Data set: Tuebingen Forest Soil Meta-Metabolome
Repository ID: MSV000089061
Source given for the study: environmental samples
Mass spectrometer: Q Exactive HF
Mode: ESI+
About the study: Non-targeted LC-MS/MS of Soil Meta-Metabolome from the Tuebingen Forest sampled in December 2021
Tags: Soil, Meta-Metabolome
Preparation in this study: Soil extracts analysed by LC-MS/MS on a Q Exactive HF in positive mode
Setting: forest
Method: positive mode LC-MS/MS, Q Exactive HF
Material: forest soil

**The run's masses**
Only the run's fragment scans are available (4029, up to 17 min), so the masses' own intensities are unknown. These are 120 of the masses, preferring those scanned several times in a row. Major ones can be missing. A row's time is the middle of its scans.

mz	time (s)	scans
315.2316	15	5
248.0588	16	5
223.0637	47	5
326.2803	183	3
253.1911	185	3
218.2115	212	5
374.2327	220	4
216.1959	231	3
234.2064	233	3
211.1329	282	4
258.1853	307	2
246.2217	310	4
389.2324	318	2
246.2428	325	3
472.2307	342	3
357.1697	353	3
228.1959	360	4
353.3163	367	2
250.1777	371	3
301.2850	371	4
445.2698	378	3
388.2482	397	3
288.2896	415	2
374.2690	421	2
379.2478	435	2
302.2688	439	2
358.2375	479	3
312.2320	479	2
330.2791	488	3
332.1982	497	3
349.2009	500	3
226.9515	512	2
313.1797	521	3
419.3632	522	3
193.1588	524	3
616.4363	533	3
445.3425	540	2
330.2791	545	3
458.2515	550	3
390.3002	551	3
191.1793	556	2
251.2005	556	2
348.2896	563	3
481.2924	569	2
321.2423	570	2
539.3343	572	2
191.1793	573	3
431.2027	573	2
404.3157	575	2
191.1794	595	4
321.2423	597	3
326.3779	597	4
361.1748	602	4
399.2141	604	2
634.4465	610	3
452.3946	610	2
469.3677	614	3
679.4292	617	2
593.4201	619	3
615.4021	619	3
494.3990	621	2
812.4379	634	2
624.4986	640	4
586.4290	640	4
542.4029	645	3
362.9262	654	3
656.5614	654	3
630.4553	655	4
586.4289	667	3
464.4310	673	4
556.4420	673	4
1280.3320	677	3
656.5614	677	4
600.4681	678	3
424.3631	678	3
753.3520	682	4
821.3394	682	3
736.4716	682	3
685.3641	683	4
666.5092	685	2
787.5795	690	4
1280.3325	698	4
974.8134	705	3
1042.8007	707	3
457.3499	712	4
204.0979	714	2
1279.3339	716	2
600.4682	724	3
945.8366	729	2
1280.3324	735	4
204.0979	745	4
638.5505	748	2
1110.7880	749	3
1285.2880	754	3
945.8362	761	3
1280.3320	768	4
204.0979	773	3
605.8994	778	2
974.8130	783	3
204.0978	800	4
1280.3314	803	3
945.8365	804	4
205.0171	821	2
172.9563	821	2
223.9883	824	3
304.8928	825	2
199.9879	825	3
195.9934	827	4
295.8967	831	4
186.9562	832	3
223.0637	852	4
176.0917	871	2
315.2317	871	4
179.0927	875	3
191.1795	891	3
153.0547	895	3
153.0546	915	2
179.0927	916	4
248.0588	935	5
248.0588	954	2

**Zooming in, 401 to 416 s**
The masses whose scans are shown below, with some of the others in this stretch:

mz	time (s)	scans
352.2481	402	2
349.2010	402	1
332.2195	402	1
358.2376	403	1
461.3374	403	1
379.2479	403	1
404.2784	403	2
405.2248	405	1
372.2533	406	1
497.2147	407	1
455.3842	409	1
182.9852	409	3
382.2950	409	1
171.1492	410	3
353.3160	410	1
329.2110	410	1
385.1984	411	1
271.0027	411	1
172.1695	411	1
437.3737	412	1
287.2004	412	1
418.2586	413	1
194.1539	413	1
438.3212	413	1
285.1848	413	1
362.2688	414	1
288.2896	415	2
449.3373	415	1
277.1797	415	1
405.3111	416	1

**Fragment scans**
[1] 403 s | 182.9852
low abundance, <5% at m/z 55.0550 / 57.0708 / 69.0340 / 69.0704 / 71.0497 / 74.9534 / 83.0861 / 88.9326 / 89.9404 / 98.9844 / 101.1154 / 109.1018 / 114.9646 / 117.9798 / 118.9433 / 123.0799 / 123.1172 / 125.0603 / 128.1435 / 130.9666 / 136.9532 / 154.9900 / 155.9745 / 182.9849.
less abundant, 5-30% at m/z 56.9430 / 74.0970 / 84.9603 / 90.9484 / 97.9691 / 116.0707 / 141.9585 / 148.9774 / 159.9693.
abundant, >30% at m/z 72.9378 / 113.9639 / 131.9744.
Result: Likely inorganic or metal-containing ion. Confidence 0.80.

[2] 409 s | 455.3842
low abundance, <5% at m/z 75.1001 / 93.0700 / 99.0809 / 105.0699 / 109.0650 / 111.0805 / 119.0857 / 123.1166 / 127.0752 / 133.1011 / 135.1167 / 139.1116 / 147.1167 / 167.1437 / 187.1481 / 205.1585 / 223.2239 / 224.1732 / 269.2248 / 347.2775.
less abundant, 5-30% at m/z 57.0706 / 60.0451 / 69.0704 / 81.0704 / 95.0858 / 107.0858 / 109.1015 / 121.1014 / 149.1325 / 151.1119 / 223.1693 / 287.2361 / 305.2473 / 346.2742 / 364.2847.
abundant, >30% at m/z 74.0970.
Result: Tentative composition C26H51N2O4+. This ion alone may not settle the call. Confidence 0.53.
Assigned peaks: m/z 57.0706 C4H9+ | m/z 60.0451 C2H6NO+ | m/z 69.0704 C5H9+ | m/z 74.0970 C4H12N+ | m/z 81.0704 C6H9+ | m/z 93.0700 C7H9+ | m/z 95.0858 C7H11+ | m/z 107.0858 C8H11+ | m/z 109.1015 C8H13+ | m/z 119.0857 C9H11+ | m/z 127.0752 C7H11O2+ | m/z 139.1116 C9H15O+ | m/z 147.1167 C11H15+ | m/z 149.1325 C11H17+ | m/z 151.1119 C10H15O+ | m/z 205.1585 C14H21O+ | m/z 223.1693 C14H23O2+

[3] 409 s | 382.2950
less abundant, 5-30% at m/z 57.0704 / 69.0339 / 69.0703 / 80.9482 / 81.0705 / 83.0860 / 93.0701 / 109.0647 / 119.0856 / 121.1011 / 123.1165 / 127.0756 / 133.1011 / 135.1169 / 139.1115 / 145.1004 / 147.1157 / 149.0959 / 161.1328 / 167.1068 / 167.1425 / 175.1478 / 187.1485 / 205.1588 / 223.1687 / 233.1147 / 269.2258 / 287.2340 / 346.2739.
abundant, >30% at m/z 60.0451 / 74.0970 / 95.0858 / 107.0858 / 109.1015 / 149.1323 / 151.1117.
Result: Composition C22H40NO4+; not identified further. Confidence 0.99.
Assigned peaks: m/z 57.0704 C4H9+ | m/z 60.0451 C2H6NO+ | m/z 69.0339 C4H5O+ | m/z 69.0703 C5H9+ | m/z 74.0970 C4H12N+ | m/z 81.0705 C6H9+ | m/z 83.0860 C6H11+ | m/z 93.0701 C7H9+ | m/z 95.0858 C7H11+ | m/z 107.0858 C8H11+ | m/z 109.0647 C7H9O+ | m/z 109.1015 C8H13+ | m/z 119.0856 C9H11+ | m/z 123.1165 C9H15+ | m/z 127.0756 C7H11O2+ | m/z 135.1169 C10H15+ | m/z 139.1115 C9H15O+ | m/z 149.0959 C10H13O+ | m/z 149.1323 C11H17+ | m/z 151.1117 C10H15O+ | m/z 161.1328 C12H17+ | m/z 167.1068 C10H15O2+ | m/z 167.1425 C11H19O+ | m/z 175.1478 C13H19+ | m/z 187.1485 C14H19+ | m/z 205.1588 C14H21O+ (loss of C8H19NO3) | m/z 346.2739 C22H36NO2+ (loss of 2 H2O)

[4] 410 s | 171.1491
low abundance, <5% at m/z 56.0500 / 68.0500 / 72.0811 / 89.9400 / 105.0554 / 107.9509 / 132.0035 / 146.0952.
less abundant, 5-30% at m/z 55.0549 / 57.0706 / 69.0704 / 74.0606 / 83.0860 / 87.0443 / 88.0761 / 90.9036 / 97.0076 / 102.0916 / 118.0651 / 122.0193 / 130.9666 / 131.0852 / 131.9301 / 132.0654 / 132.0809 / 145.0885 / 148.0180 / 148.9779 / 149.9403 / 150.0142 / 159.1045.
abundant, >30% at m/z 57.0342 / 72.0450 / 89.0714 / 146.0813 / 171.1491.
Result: C9H19N2O+; most likely C9H18N2O as [M+H]+. No structure assigned. Confidence 0.71.
Assigned peaks: m/z 55.0549 C4H7+ (loss of C5H12N2O) | m/z 56.0500 C3H6N+ (loss of C6H13NO) | m/z 57.0342 C3H5O+ (loss of C6H14N2) | m/z 57.0706 C4H9+ (loss of C5H10N2O) | m/z 69.0704 C5H9+ (loss of C4H10N2O) | m/z 72.0450 C3H6NO+ (loss of C6H13N) | m/z 72.0811 C4H10N+ (loss of C5H9NO) | m/z 74.0606 C3H8NO+ (loss of C6H11N) | m/z 83.0860 C6H11+ (loss of C3H8N2O) | m/z 88.0761 C4H10NO+ (loss of C5H9N) | m/z 89.0714 C3H9N2O+ (loss of C6H10) | m/z 102.0916 C5H12NO+ (loss of C4H7N) | m/z 171.1491 precursor

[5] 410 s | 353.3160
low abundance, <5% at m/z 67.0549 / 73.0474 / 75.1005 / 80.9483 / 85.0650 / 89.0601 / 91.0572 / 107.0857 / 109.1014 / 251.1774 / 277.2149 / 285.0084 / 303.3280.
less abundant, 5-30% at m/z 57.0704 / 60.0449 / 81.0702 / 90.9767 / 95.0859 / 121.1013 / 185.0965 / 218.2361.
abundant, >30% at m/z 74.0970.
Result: Tentative composition C21H41N2O2+. Confidence 0.58.
Assigned peaks: m/z 57.0704 C4H9+ | m/z 60.0449 C2H6NO+ | m/z 74.0970 C4H12N+ | m/z 81.0702 C6H9+ | m/z 95.0859 C7H11+

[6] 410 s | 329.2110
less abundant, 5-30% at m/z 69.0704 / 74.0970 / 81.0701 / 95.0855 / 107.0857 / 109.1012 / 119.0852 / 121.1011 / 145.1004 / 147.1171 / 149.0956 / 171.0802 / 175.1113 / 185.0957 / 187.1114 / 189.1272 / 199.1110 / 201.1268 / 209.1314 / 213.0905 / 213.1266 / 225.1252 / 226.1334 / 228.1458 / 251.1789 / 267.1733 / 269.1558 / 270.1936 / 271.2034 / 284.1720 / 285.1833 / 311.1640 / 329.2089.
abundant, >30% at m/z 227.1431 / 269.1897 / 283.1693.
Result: Composition C21H29O3+; not identified further. Confidence 1.00.
Assigned peaks: m/z 69.0704 C5H9+ | m/z 81.0701 C6H9+ | m/z 95.0855 C7H11+ | m/z 107.0857 C8H11+ | m/z 109.1012 C8H13+ | m/z 119.0852 C9H11+ | m/z 147.1171 C11H15+ (loss of C10H14O3) | m/z 149.0956 C10H13O+ (loss of C11H16O2) | m/z 171.0802 C12H11O+ (loss of C9H18O2) | m/z 175.1113 C12H15O+ (loss of C9H14O2) | m/z 185.0957 C13H13O+ (loss of C8H16O2) | m/z 187.1114 C13H15O+ (loss of C8H14O2) | m/z 189.1272 C13H17O+ (loss of C8H12O2) | m/z 227.1431 C16H19O+ (loss of C5H10O2) | m/z 269.1897 C19H25O+ (loss of C2H4O2) | m/z 283.1693 C19H23O2+ (loss of C2H6O) | m/z 329.2089 precursor

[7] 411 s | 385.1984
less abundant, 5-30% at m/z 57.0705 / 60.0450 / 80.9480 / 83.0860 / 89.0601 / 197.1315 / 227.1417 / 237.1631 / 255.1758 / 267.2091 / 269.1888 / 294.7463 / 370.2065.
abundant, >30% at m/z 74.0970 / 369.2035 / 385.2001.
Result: Tentative composition C21H30NaO5+. This ion alone may not settle the call.

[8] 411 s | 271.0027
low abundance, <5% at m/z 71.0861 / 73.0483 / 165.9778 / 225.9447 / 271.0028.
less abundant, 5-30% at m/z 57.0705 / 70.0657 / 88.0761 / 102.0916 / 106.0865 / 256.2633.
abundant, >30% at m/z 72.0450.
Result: Fragments with one fitting formula: 70.0657 C4H8N+.

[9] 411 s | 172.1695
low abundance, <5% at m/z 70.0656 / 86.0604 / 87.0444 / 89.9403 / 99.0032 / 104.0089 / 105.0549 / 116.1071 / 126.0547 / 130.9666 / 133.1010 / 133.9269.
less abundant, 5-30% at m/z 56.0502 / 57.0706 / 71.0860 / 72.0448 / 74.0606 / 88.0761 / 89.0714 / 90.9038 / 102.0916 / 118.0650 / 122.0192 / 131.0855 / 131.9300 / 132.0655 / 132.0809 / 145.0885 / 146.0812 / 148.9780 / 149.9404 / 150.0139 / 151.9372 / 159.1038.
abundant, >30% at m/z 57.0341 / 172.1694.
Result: C10H22NO+; most likely C10H21NO as [M+H]+. No structure assigned.

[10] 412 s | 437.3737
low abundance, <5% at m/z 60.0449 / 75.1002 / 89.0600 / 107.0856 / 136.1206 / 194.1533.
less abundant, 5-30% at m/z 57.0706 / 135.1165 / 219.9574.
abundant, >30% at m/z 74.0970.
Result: Ranked ion formulas (unconfirmed): C26H49N2O3+, score 0.52. The first would be C26H48N2O3 as [M+H]+. Under C26H49N2O3+: peaks explained: 135.1165 C10H15+, 74.0970 C4H12N+, 57.0706 C4H9+.

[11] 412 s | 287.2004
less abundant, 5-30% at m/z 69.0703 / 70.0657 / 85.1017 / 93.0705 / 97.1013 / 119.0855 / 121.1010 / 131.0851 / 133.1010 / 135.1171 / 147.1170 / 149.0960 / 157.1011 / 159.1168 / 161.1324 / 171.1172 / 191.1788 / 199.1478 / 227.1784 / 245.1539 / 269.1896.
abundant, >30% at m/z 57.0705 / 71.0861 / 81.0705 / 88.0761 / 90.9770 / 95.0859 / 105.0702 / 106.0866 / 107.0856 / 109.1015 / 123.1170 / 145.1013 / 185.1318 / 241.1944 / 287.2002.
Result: Losses from the precursor: H2O to 269.1896, C3H6 to 245.1539, CH2O2 to 241.1944. Fragments with one fitting formula: 171.1172 C13H15+, 161.1324 C12H17+, 159.1168 C12H15+, 157.1011 C12H13+, 149.0960 C10H13O+, 147.1170 C11H15+, 145.1013 C11H13+, 135.1171 C10H15+, 123.1170 C9H15+, 119.0855 C9H11+, 109.1015 C8H13+, 107.0856 C8H11+, 105.0702 C8H9+, 97.1013 C7H13+, 95.0859 C7H11+, 93.0705 C7H9+, 85.1017 C6H13+, 81.0705 C6H9+, 71.0861 C5H11+, 70.0657 C4H8N+, 69.0703 C5H9+.

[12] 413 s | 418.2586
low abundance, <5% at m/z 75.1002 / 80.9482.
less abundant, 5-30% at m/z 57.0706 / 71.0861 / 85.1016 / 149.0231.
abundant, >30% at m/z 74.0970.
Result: Tentative composition C24H36NO5+. Confidence 0.53.
Assigned peaks: m/z 57.0706 C4H9+ | m/z 71.0861 C5H11+ | m/z 74.0970 C4H12N+ | m/z 85.1016 C6H13+ | m/z 149.0231 C8H5O3+

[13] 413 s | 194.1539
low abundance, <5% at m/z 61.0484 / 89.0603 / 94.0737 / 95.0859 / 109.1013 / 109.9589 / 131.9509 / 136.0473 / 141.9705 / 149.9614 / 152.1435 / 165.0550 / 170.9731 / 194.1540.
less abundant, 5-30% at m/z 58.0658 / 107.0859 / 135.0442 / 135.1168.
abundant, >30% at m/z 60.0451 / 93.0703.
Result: Composition C12H20NO+; not identified further. Confidence 0.99.
Assigned peaks: m/z 58.0658 C3H8N+ (loss of C9H12O) | m/z 60.0451 C2H6NO+ (loss of C10H14) | m/z 93.0703 C7H9+ (loss of C5H11NO) | m/z 107.0859 C8H11+ (loss of C4H9NO) | m/z 135.1168 C10H15+ (loss of C2H5NO) | m/z 152.1435 C10H18N+ (loss of C2H2O) | m/z 194.1540 precursor

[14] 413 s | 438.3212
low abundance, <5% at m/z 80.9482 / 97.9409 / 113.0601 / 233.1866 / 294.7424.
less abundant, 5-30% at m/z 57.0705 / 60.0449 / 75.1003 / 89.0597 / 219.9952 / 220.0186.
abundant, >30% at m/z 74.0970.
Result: Composition C25H44NO5+; not identified further. This ion alone may not settle the call. Confidence 0.90.
Assigned peaks: m/z 57.0705 C4H9+ | m/z 60.0449 C2H6NO+ | m/z 74.0970 C4H12N+ | m/z 113.0601 C6H9O2+

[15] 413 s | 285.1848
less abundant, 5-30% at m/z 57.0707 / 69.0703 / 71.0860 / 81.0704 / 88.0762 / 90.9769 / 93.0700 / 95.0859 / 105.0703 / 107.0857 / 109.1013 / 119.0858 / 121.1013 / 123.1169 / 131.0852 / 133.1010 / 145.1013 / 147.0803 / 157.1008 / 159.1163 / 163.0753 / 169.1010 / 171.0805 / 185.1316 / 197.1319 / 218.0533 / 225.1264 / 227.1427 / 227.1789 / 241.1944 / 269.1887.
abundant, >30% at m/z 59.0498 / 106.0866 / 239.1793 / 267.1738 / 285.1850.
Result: Composition C19H25O2+; not identified further. Confidence 0.99.
Assigned peaks: m/z 57.0707 C4H9+ | m/z 59.0498 C3H7O+ | m/z 69.0703 C5H9+ | m/z 71.0860 C5H11+ | m/z 81.0704 C6H9+ | m/z 93.0700 C7H9+ (loss of C12H16O2) | m/z 95.0859 C7H11+ (loss of C12H14O2) | m/z 105.0703 C8H9+ (loss of C11H16O2) | m/z 107.0857 C8H11+ (loss of C11H14O2) | m/z 109.1013 C8H13+ (loss of C11H12O2) | m/z 119.0858 C9H11+ (loss of C10H14O2) | m/z 123.1169 C9H15+ (loss of C10H10O2) | m/z 131.0852 C10H11+ (loss of C9H14O2) | m/z 145.1013 C11H13+ (loss of C8H12O2) | m/z 147.0803 C10H11O+ (loss of C9H14O) | m/z 157.1008 C12H13+ (loss of C7H12O2) | m/z 159.1163 C12H15+ (loss of C7H10O2) | m/z 163.0753 C10H11O2+ (loss of C9H14) | m/z 169.1010 C13H13+ (loss of C6H12O2) | m/z 171.0805 C12H11O+ (loss of C7H14O) | m/z 227.1427 C16H19O+ (loss of C3H6O) | m/z 239.1793 C18H23+ (loss of CH2O2) | m/z 285.1850 precursor

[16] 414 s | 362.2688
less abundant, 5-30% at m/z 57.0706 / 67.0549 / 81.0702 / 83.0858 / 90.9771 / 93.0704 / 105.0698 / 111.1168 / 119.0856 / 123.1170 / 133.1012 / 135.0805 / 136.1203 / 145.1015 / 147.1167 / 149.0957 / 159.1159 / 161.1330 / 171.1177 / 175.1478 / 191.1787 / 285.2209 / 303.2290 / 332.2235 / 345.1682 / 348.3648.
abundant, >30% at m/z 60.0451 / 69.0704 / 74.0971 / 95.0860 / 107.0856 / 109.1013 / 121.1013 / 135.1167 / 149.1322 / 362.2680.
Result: Composition C22H36NO3+; not identified further. Confidence 0.92.
Assigned peaks: m/z 57.0706 C4H9+ | m/z 60.0451 C2H6NO+ | m/z 67.0549 C5H7+ | m/z 69.0704 C5H9+ | m/z 74.0971 C4H12N+ | m/z 81.0702 C6H9+ | m/z 83.0858 C6H11+ | m/z 93.0704 C7H9+ | m/z 95.0860 C7H11+ | m/z 105.0698 C8H9+ | m/z 107.0856 C8H11+ | m/z 109.1013 C8H13+ | m/z 111.1168 C8H15+ | m/z 119.0856 C9H11+ | m/z 123.1170 C9H15+ | m/z 135.0805 C9H11O+ | m/z 135.1167 C10H15+ | m/z 145.1015 C11H13+ | m/z 147.1167 C11H15+ | m/z 149.0957 C10H13O+ | m/z 149.1322 C11H17+ | m/z 161.1330 C12H17+ | m/z 171.1177 C13H15+ (loss of C9H21NO3) | m/z 175.1478 C13H19+ (loss of C9H17NO3) | m/z 332.2235 C20H30NO3+ (loss of C2H6) | m/z 362.2680 precursor

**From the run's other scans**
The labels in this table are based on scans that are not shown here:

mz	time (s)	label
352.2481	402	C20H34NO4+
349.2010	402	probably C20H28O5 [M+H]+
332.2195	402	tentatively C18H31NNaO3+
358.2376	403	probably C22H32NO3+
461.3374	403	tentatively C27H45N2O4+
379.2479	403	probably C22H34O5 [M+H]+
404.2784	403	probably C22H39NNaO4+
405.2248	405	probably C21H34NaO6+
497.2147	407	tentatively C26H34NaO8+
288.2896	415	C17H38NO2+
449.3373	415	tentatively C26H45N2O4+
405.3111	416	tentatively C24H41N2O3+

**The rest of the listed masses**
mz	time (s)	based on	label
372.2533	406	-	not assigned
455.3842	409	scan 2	tentatively C26H51N2O4+
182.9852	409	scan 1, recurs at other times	probably an inorganic or metal-containing ion (perhaps background, or a peak's tail)
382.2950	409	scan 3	C22H40NO4+
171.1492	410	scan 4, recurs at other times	probably C9H18N2O [M+H]+ (perhaps background, or a peak's tail)
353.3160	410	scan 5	tentatively C21H41N2O2+
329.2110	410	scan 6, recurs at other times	C21H29O3+ (perhaps background, or a peak's tail)
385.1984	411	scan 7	tentatively C21H30NaO5+
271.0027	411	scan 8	not assigned
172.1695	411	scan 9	probably C10H21NO [M+H]+
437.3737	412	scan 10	not assigned
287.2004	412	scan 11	not assigned
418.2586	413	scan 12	tentatively C24H36NO5+
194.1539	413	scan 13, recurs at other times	C12H20NO+ (perhaps background, or a peak's tail)
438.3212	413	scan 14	probably C25H44NO5+
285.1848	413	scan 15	C19H25O2+
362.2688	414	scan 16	C22H36NO3+
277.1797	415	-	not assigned